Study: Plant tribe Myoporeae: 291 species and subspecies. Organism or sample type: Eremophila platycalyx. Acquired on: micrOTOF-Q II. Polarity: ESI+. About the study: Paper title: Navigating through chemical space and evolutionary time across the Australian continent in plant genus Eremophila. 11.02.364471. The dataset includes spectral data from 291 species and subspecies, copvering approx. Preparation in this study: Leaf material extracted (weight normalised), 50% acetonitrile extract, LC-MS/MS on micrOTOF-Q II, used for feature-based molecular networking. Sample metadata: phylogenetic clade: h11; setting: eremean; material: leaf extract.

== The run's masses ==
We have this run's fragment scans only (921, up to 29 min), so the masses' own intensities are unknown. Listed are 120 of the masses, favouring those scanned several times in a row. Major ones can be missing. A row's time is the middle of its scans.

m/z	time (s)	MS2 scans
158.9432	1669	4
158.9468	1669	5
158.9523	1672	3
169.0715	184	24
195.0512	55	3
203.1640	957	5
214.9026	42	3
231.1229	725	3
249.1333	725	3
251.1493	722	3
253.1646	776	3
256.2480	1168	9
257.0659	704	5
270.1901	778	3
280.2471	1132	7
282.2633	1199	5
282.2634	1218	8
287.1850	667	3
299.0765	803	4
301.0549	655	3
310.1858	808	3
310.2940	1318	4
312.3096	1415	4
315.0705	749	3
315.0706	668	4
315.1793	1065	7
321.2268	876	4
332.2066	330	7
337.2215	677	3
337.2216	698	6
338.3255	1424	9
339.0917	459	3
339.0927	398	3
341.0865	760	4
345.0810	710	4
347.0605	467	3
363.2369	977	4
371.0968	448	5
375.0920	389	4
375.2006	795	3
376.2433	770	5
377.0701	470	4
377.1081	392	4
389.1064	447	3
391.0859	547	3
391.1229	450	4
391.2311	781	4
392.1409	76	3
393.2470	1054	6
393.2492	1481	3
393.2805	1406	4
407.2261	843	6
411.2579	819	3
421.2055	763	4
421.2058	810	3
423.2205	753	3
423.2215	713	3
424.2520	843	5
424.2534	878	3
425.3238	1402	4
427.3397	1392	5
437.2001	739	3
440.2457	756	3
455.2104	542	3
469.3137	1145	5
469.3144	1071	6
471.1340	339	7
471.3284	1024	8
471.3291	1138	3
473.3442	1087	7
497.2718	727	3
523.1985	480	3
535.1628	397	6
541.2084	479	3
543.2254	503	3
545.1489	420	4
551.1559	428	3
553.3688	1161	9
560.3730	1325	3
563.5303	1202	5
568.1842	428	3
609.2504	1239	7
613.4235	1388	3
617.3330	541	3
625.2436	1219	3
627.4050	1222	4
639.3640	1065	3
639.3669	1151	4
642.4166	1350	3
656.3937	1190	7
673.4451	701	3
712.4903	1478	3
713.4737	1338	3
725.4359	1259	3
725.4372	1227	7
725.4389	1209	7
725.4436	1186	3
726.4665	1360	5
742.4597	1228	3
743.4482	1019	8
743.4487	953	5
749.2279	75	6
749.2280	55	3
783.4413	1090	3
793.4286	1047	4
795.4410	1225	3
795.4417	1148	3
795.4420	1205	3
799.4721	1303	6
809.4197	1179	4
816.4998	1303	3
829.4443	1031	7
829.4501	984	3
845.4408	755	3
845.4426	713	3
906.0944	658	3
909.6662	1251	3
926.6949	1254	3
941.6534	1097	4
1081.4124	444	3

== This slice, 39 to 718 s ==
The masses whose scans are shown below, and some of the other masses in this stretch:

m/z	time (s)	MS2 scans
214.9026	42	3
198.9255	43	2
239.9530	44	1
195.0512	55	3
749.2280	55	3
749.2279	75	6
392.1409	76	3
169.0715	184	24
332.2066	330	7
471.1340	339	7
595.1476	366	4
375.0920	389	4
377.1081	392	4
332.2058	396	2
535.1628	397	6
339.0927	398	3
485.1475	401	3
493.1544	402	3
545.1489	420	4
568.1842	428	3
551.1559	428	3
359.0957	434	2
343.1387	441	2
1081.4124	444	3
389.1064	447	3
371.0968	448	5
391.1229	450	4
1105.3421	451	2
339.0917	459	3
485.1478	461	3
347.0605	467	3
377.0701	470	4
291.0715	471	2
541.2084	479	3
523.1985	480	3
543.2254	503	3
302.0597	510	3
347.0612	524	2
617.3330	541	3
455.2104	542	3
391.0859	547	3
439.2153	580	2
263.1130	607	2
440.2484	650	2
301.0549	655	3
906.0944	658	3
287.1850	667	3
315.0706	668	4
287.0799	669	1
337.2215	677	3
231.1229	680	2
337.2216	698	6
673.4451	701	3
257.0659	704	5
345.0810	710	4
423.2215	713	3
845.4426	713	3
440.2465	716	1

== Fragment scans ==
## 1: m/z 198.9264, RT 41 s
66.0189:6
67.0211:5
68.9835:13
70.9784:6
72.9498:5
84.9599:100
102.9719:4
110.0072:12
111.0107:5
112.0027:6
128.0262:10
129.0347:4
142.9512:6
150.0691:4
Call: Likely inorganic or metal-containing ion. This scan alone may not settle the call.

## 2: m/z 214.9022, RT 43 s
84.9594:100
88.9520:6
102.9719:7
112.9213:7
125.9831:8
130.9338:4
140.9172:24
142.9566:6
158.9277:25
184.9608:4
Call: Likely inorganic or metal-containing ion.

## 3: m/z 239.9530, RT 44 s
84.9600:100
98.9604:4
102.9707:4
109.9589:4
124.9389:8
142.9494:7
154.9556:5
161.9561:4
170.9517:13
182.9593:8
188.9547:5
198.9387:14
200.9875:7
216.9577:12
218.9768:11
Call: Likely inorganic or metal-containing ion.

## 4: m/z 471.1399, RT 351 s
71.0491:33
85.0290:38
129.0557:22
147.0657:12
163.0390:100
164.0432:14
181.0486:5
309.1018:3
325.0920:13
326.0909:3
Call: Likely metal adduct ion.

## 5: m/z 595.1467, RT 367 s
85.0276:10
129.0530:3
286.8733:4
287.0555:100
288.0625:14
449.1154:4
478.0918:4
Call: C30H27O13+; most likely C30H26O13 as [M+H]+. No structure assigned. Likely class: Flavonoids.
Assigned peaks:
- 85.0276 C4H5O2+
- 287.0555 C15H11O6+
Possible structures for C30H26O13 [M+H]+ (probability):
- Tiliroside, O=C(C=Cc1ccc(O)cc1)OCC1OC(Oc2c(-c3ccc(O)cc3)oc3cc(O)cc(O)c3c2=O)C(O)C(O)C1O, p=0.10
- buddlenoid A, O=C(C=Cc1ccc(O)cc1)OCC1OC(Oc2cc(O)c3c(=O)c(O)c(-c4ccc(O)cc4)oc3c2)C(O)C(O)C1O, p=0.05
- O=C(C=Cc1ccc(O)cc1)OCC1OC(Oc2cc3c(O)cc(=O)cc-3oc2-c2ccc(O)c(O)c2)C(O)C(O)C1O, p=0.04
- 7-O-(4-Hydroxycinnamoyl) astragalin, O=C(C=Cc1ccc(O)cc1)Oc1cc(O)c2c(=O)c(OC3OC(CO)C(O)C(O)C3O)c(-c3ccc(O)cc3)oc2c1, p=0.03
- something else, p=0.78

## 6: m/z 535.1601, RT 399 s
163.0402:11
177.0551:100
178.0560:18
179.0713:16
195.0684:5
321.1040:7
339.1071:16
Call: C22H31O15+; most likely C22H30O15 as [M+H]+. No structure assigned.
Assigned peaks:
- 163.0402 C9H7O3+
- 177.0551 C10H9O3+
- 179.0713 C10H11O3+
- 321.1040 C9H21O12+
- 339.1071 C16H19O8+ (C6H12O7 lost)
Possible structures for C22H30O15 [M+H]+ (probability):
- COc1ccc(C=CC(=O)OCC2OC(OCC(O)C(O)C(O)C(O)C(=O)O)C(O)C(O)C2O)cc1O (in silico), p=0.13
- something else, p=0.87

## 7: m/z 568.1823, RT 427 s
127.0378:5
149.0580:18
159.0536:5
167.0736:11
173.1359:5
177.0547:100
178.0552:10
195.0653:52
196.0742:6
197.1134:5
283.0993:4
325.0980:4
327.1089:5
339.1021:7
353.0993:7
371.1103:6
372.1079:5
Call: C22H34NO16+; most likely C22H30O16 as [M+NH4]+. No structure assigned.
Assigned peaks:
- 127.0378 C6H7O3+
- 149.0580 C9H9O2+
- 177.0547 C10H9O3+
- 195.0653 C10H11O4+
- 196.0742 C13H10NO+
- 327.1089 C15H19O8+
- 371.1103 C20H19O7+
- 372.1079 C19H18NO7+

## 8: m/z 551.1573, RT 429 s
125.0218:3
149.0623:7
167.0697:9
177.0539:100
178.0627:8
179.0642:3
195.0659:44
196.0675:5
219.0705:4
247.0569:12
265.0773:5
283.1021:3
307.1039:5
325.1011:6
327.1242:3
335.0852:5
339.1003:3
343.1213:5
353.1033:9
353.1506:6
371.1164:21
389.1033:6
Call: Comes out with scan 7, and together they fit one molecule, C22H30O16, as [M+NH4]+ there and [M+H]+ here. The ion is then C22H31O16+.
Assigned peaks:
- 167.0697 C9H11O3+
- 177.0539 C10H9O3+
- 195.0659 C10H11O4+
- 307.1039 C12H19O9+
- 335.0852 C9H19O13+
- 389.1033 C16H21O11+ (C6H10O5 lost)

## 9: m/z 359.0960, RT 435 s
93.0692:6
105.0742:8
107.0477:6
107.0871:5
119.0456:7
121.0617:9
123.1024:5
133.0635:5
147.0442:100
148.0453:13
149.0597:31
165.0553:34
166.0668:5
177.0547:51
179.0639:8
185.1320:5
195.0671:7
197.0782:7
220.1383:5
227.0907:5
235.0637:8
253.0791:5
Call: Tentative composition C15H19O10+. Another ion of the same compound would help confirm this.
Assigned peaks:
- 93.0692 C7H9+
- 107.0477 C7H7O+
- 107.0871 C8H11+
- 133.0635 C9H9O+
- 147.0442 C9H7O2+
- 149.0597 C9H9O2+
- 165.0553 C9H9O3+ (C6H10O7 lost)
- 177.0547 C10H9O3+ (C5H10O7 lost)
- 195.0671 C10H11O4+ (C5H8O6 lost)
- 227.0907 C11H15O5+ (C4H4O5 lost)

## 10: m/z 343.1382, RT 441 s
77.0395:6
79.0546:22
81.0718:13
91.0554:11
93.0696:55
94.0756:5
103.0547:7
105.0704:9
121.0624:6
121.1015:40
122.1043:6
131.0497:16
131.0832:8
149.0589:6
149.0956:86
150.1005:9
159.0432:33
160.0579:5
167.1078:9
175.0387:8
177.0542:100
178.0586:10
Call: Tentative composition C16H23O8+.
Assigned peaks:
- 77.0395 C6H5+
- 79.0546 C6H7+
- 91.0554 C7H7+
- 93.0696 C7H9+
- 103.0547 C8H7+
- 105.0704 C8H9+
- 121.1015 C9H13+
- 131.0497 C9H7O+
- 149.0589 C9H9O2+ (C7H14O6 lost)
- 149.0956 C10H13O+ (C6H10O7 lost)
- 159.0432 C10H7O2+
- 167.1078 C10H15O2+ (C6H8O6 lost)
- 175.0387 C10H7O3+
- 177.0542 C10H9O3+ (C6H14O5 lost)

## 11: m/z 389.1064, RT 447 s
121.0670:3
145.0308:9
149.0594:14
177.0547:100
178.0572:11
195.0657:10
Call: Tentative composition C16H21O11+. Another ion of the same compound would help confirm this.
Assigned peaks:
- 149.0594 C9H9O2+
- 177.0547 C10H9O3+
- 195.0657 C10H11O4+ (C6H10O7 lost)

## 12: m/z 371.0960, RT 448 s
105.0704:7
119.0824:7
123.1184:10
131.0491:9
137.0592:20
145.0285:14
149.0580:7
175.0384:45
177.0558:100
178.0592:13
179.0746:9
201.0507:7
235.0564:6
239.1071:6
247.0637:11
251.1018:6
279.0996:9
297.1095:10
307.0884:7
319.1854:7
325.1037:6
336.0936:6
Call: Tentative composition C16H19O10+.
Assigned peaks:
- 105.0704 C8H9+
- 123.1184 C9H15+
- 131.0491 C9H7O+
- 137.0592 C8H9O2+
- 145.0285 C9H5O2+
- 149.0580 C9H9O2+
- 175.0384 C10H7O3+ (C6H12O7 lost)
- 177.0558 C10H9O3+ (C6H10O7 lost)

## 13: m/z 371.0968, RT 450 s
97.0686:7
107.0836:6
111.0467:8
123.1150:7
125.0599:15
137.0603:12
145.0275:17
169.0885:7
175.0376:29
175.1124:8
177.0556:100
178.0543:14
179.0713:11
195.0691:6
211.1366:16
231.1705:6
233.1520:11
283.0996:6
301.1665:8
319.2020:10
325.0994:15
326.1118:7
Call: Tentative composition C16H19O10+.
Assigned peaks:
- 107.0836 C8H11+
- 123.1150 C9H15+
- 125.0599 C7H9O2+
- 137.0603 C8H9O2+
- 145.0275 C9H5O2+
- 175.0376 C10H7O3+ (C6H12O7 lost)
- 175.1124 C12H15O+ (C4H4O9 lost)
- 177.0556 C10H9O3+ (C6H10O7 lost)
- 179.0713 C10H11O3+ (C6H8O7 lost)

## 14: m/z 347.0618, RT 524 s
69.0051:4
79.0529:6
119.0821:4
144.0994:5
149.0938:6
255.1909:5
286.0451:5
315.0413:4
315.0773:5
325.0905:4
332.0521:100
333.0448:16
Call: Likely metal adduct ion. This scan alone may not settle the call.

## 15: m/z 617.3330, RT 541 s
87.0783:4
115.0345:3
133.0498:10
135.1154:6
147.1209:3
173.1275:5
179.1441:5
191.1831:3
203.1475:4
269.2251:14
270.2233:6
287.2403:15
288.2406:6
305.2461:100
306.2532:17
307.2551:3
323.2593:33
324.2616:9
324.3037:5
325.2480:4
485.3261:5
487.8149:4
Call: Tentative composition C34H49O10+.
Assigned peaks:
- 133.0498 C5H9O4+
- 135.1154 C10H15+
- 179.1441 C12H19O+
- 269.2251 C20H29+
- 305.2461 C20H33O2+
- 323.2593 C20H35O3+
- 485.3261 C30H45O5+ (C4H4O5 lost)

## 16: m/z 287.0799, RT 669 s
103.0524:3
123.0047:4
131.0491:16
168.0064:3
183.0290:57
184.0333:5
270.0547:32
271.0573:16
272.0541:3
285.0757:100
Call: Likely metal adduct ion.

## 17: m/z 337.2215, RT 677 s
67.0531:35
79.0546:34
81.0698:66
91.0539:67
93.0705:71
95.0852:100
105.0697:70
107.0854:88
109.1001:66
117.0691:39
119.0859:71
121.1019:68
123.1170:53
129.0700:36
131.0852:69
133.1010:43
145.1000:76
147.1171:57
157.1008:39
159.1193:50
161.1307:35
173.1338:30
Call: Tentative composition C17H29N4O3+. This spectrum alone may not be enough to confirm it.
Assigned peaks:
- 67.0531 C5H7+
- 79.0546 C6H7+
- 81.0698 C6H9+
- 91.0539 C7H7+
- 93.0705 C7H9+
- 95.0852 C7H11+
- 105.0697 C8H9+
- 107.0854 C8H11+
- 109.1001 C8H13+
- 117.0691 C9H9+
- 119.0859 C9H11+
- 121.1019 C9H13+
- 123.1170 C9H15+
- 129.0700 C10H9+
- 131.0852 C10H11+
- 133.1010 C10H13+
- 145.1000 C11H13+ (C6H16N4O3 lost)
- 147.1171 C11H15+ (C6H14N4O3 lost)
- 157.1008 C12H13+ (C5H16N4O3 lost)
- 161.1307 C12H17+ (C5H12N4O3 lost)
- 173.1338 C13H17+ (C4H12N4O3 lost)

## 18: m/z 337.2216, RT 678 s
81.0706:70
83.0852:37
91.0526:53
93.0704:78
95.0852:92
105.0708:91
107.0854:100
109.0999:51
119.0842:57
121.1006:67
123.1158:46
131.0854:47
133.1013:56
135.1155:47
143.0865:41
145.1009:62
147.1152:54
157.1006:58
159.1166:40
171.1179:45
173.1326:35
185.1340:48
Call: Tentative composition C17H29N4O3+. This spectrum alone may not be enough to confirm it.
Assigned peaks:
- 81.0706 C6H9+
- 83.0852 C6H11+
- 91.0526 C7H7+
- 93.0704 C7H9+
- 95.0852 C7H11+
- 105.0708 C8H9+
- 107.0854 C8H11+
- 109.0999 C8H13+
- 119.0842 C9H11+
- 121.1006 C9H13+
- 123.1158 C9H15+
- 131.0854 C10H11+
- 133.1013 C10H13+
- 135.1155 C10H15+
- 143.0865 C11H11+ (C6H18N4O3 lost)
- 145.1009 C11H13+ (C6H16N4O3 lost)
- 147.1152 C11H15+ (C6H14N4O3 lost)
- 157.1006 C12H13+ (C5H16N4O3 lost)
- 159.1166 C12H15+ (C5H14N4O3 lost)
- 171.1179 C13H15+ (C4H14N4O3 lost)
- 173.1326 C13H17+ (C4H12N4O3 lost)
- 185.1340 C14H17+ (C3H12N4O3 lost)

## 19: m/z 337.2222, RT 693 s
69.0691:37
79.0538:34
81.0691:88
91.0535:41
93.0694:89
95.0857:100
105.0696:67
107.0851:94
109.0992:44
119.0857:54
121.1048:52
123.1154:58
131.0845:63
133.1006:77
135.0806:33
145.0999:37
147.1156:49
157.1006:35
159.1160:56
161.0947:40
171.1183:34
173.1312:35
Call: Tentative composition C17H29N4O3+. This spectrum alone may not be enough to confirm it.
Assigned peaks:
- 69.0691 C5H9+
- 79.0538 C6H7+
- 81.0691 C6H9+
- 91.0535 C7H7+
- 93.0694 C7H9+
- 95.0857 C7H11+
- 105.0696 C8H9+
- 107.0851 C8H11+
- 109.0992 C8H13+
- 119.0857 C9H11+
- 123.1154 C9H15+
- 131.0845 C10H11+
- 133.1006 C10H13+
- 135.0806 C9H11O+
- 145.0999 C11H13+ (C6H16N4O3 lost)
- 147.1156 C11H15+ (C6H14N4O3 lost)
- 157.1006 C12H13+ (C5H16N4O3 lost)
- 159.1160 C12H15+ (C5H14N4O3 lost)
- 171.1183 C13H15+ (C4H14N4O3 lost)
- 173.1312 C13H17+ (C4H12N4O3 lost)

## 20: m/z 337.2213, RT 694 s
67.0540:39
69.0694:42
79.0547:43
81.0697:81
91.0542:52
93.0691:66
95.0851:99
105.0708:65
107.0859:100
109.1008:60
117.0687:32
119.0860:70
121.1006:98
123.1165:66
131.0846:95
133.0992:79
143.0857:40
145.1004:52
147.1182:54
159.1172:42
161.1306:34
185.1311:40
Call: Tentative composition C17H29N4O3+. This spectrum alone may not be enough to confirm it.
Assigned peaks:
- 67.0540 C5H7+
- 69.0694 C5H9+
- 79.0547 C6H7+
- 81.0697 C6H9+
- 91.0542 C7H7+
- 93.0691 C7H9+
- 95.0851 C7H11+
- 105.0708 C8H9+
- 107.0859 C8H11+
- 109.1008 C8H13+
- 117.0687 C9H9+
- 119.0860 C9H11+
- 121.1006 C9H13+
- 123.1165 C9H15+
- 131.0846 C10H11+
- 133.0992 C10H13+
- 143.0857 C11H11+ (C6H18N4O3 lost)
- 145.1004 C11H13+ (C6H16N4O3 lost)
- 147.1182 C11H15+ (C6H14N4O3 lost)
- 159.1172 C12H15+ (C5H14N4O3 lost)
- 161.1306 C12H17+ (C5H12N4O3 lost)
- 185.1311 C14H17+ (C3H12N4O3 lost)

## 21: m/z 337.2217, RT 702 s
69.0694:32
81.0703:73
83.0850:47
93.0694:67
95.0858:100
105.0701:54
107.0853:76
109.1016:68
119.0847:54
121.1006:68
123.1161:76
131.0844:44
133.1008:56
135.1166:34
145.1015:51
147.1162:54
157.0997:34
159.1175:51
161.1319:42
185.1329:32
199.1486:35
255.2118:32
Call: Tentative composition C17H29N4O3+. This spectrum alone may not be enough to confirm it.
Assigned peaks:
- 69.0694 C5H9+
- 81.0703 C6H9+
- 83.0850 C6H11+
- 93.0694 C7H9+
- 95.0858 C7H11+
- 105.0701 C8H9+
- 107.0853 C8H11+
- 109.1016 C8H13+
- 119.0847 C9H11+
- 121.1006 C9H13+
- 123.1161 C9H15+
- 131.0844 C10H11+
- 133.1008 C10H13+
- 135.1166 C10H15+
- 145.1015 C11H13+ (C6H16N4O3 lost)
- 147.1162 C11H15+ (C6H14N4O3 lost)
- 157.0997 C12H13+ (C5H16N4O3 lost)
- 159.1175 C12H15+ (C5H14N4O3 lost)
- 161.1319 C12H17+ (C5H12N4O3 lost)
- 185.1329 C14H17+ (C3H12N4O3 lost)
- 199.1486 C15H19+ (C2H10N4O3 lost)

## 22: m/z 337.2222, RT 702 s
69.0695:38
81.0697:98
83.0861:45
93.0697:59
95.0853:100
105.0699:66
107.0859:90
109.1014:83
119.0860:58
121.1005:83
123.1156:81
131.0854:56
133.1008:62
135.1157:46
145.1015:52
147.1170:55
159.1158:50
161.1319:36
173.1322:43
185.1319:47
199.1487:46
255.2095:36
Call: Tentative composition C17H29N4O3+. This spectrum alone may not be enough to confirm it.
Assigned peaks:
- 69.0695 C5H9+
- 81.0697 C6H9+
- 83.0861 C6H11+
- 93.0697 C7H9+
- 95.0853 C7H11+
- 105.0699 C8H9+
- 107.0859 C8H11+
- 109.1014 C8H13+
- 119.0860 C9H11+
- 121.1005 C9H13+
- 123.1156 C9H15+
- 131.0854 C10H11+
- 133.1008 C10H13+
- 135.1157 C10H15+
- 145.1015 C11H13+ (C6H16N4O3 lost)
- 147.1170 C11H15+ (C6H14N4O3 lost)
- 159.1158 C12H15+ (C5H14N4O3 lost)
- 161.1319 C12H17+ (C5H12N4O3 lost)
- 173.1322 C13H17+ (C4H12N4O3 lost)
- 185.1319 C14H17+ (C3H12N4O3 lost)
- 199.1487 C15H19+ (C2H10N4O3 lost)
- 255.2095 C14H27N2O2+ (C3H2N2O lost)

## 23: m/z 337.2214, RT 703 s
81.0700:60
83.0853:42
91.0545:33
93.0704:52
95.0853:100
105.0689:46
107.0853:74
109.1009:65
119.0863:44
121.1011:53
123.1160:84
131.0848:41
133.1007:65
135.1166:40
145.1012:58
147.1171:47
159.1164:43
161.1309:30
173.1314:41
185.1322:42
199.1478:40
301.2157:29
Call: Tentative composition C17H29N4O3+. This spectrum alone may not be enough to confirm it.
Assigned peaks:
- 81.0700 C6H9+
- 83.0853 C6H11+
- 91.0545 C7H7+
- 93.0704 C7H9+
- 95.0853 C7H11+
- 105.0689 C8H9+
- 107.0853 C8H11+
- 109.1009 C8H13+
- 119.0863 C9H11+
- 121.1011 C9H13+
- 123.1160 C9H15+
- 131.0848 C10H11+
- 133.1007 C10H13+
- 135.1166 C10H15+
- 145.1012 C11H13+ (C6H16N4O3 lost)
- 147.1171 C11H15+ (C6H14N4O3 lost)
- 159.1164 C12H15+ (C5H14N4O3 lost)
- 161.1309 C12H17+ (C5H12N4O3 lost)
- 173.1314 C13H17+ (C4H12N4O3 lost)
- 185.1322 C14H17+ (C3H12N4O3 lost)
- 199.1478 C15H19+ (C2H10N4O3 lost)

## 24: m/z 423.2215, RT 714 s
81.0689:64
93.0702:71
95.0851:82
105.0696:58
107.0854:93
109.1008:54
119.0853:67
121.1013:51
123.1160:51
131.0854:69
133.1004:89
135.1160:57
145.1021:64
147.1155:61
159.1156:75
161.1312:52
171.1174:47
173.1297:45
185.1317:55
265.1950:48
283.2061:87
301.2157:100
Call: Tentative composition C23H35O5S+. Another ion of the same compound would help confirm this.
Assigned peaks:
- 81.0689 C6H9+
- 93.0702 C7H9+
- 95.0851 C7H11+
- 105.0696 C8H9+
- 107.0854 C8H11+
- 109.1008 C8H13+
- 119.0853 C9H11+
- 121.1013 C9H13+
- 123.1160 C9H15+
- 131.0854 C10H11+
- 133.1004 C10H13+
- 135.1160 C10H15+
- 145.1021 C11H13+
- 147.1155 C11H15+
- 159.1156 C12H15+
- 161.1312 C12H17+
- 171.1174 C13H15+
- 185.1317 C14H17+
- 265.1950 C20H25+

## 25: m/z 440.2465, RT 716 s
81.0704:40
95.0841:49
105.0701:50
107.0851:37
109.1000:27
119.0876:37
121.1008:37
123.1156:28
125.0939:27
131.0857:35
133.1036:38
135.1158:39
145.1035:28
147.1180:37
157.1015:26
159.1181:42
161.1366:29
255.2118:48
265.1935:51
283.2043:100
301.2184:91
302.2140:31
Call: C23H38NO5S+; most likely C23H37NO5S as [M+H]+. No structure assigned.
Assigned peaks:
- 81.0704 C6H9+
- 95.0841 C7H11+
- 105.0701 C8H9+
- 107.0851 C8H11+
- 109.1000 C8H13+
- 119.0876 C6H15S+
- 121.1008 C9H13+
- 123.1156 C9H15+
- 131.0857 C10H11+
- 133.1036 C7H17S+
- 135.1158 C10H15+
- 145.1035 C8H17S+
- 147.1180 C11H15+
- 157.1015 C12H13+
- 159.1181 C12H15+
- 161.1366 C9H21S+
- 265.1935 C20H25+
- 283.2043 C20H27O+

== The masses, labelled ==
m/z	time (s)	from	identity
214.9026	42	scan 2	probably an inorganic or metal-containing ion
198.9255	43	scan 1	probably an inorganic or metal-containing ion
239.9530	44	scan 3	probably an inorganic or metal-containing ion
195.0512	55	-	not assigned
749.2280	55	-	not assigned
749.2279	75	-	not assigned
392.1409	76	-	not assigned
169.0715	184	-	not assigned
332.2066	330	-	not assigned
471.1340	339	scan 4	probably a metal adduct ion
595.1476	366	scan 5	probably C30H26O13 [M+H]+
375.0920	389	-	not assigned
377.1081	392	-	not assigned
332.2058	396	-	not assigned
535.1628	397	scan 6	probably C22H30O15 [M+H]+
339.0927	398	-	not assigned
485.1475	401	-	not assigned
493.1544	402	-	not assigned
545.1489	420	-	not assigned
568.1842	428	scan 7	probably C22H30O16 [M+NH4]+
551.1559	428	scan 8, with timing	probably [M+H]+ of the molecule that gives 568.1842 (C22H30O16)
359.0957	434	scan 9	tentatively C15H19O10+
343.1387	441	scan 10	tentatively C16H23O8+
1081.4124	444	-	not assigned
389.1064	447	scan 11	tentatively C16H21O11+
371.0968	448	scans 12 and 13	tentatively C16H19O10+
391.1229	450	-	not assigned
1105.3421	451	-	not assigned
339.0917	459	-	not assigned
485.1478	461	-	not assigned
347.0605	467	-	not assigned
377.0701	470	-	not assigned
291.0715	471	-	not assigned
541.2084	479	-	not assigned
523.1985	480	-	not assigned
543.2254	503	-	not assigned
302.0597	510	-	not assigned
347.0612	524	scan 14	probably a metal adduct ion
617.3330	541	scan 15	tentatively C34H49O10+
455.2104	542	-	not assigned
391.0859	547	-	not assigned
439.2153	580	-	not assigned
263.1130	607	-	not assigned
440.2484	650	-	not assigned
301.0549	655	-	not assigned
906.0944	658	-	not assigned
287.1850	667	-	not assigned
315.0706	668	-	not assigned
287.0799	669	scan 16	probably a metal adduct ion
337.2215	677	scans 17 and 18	tentatively C17H29N4O3+
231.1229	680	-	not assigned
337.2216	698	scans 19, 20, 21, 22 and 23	tentatively C17H29N4O3+
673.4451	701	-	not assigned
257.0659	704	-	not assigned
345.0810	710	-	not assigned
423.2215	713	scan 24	tentatively C23H35O5S+
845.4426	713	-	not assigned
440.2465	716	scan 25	probably C23H37NO5S [M+H]+

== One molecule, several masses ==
- At 428 s, 2 masses probably come from one molecule, C22H30O16: 568.1842 [M+NH4]+ and 551.1559 [M+H]+.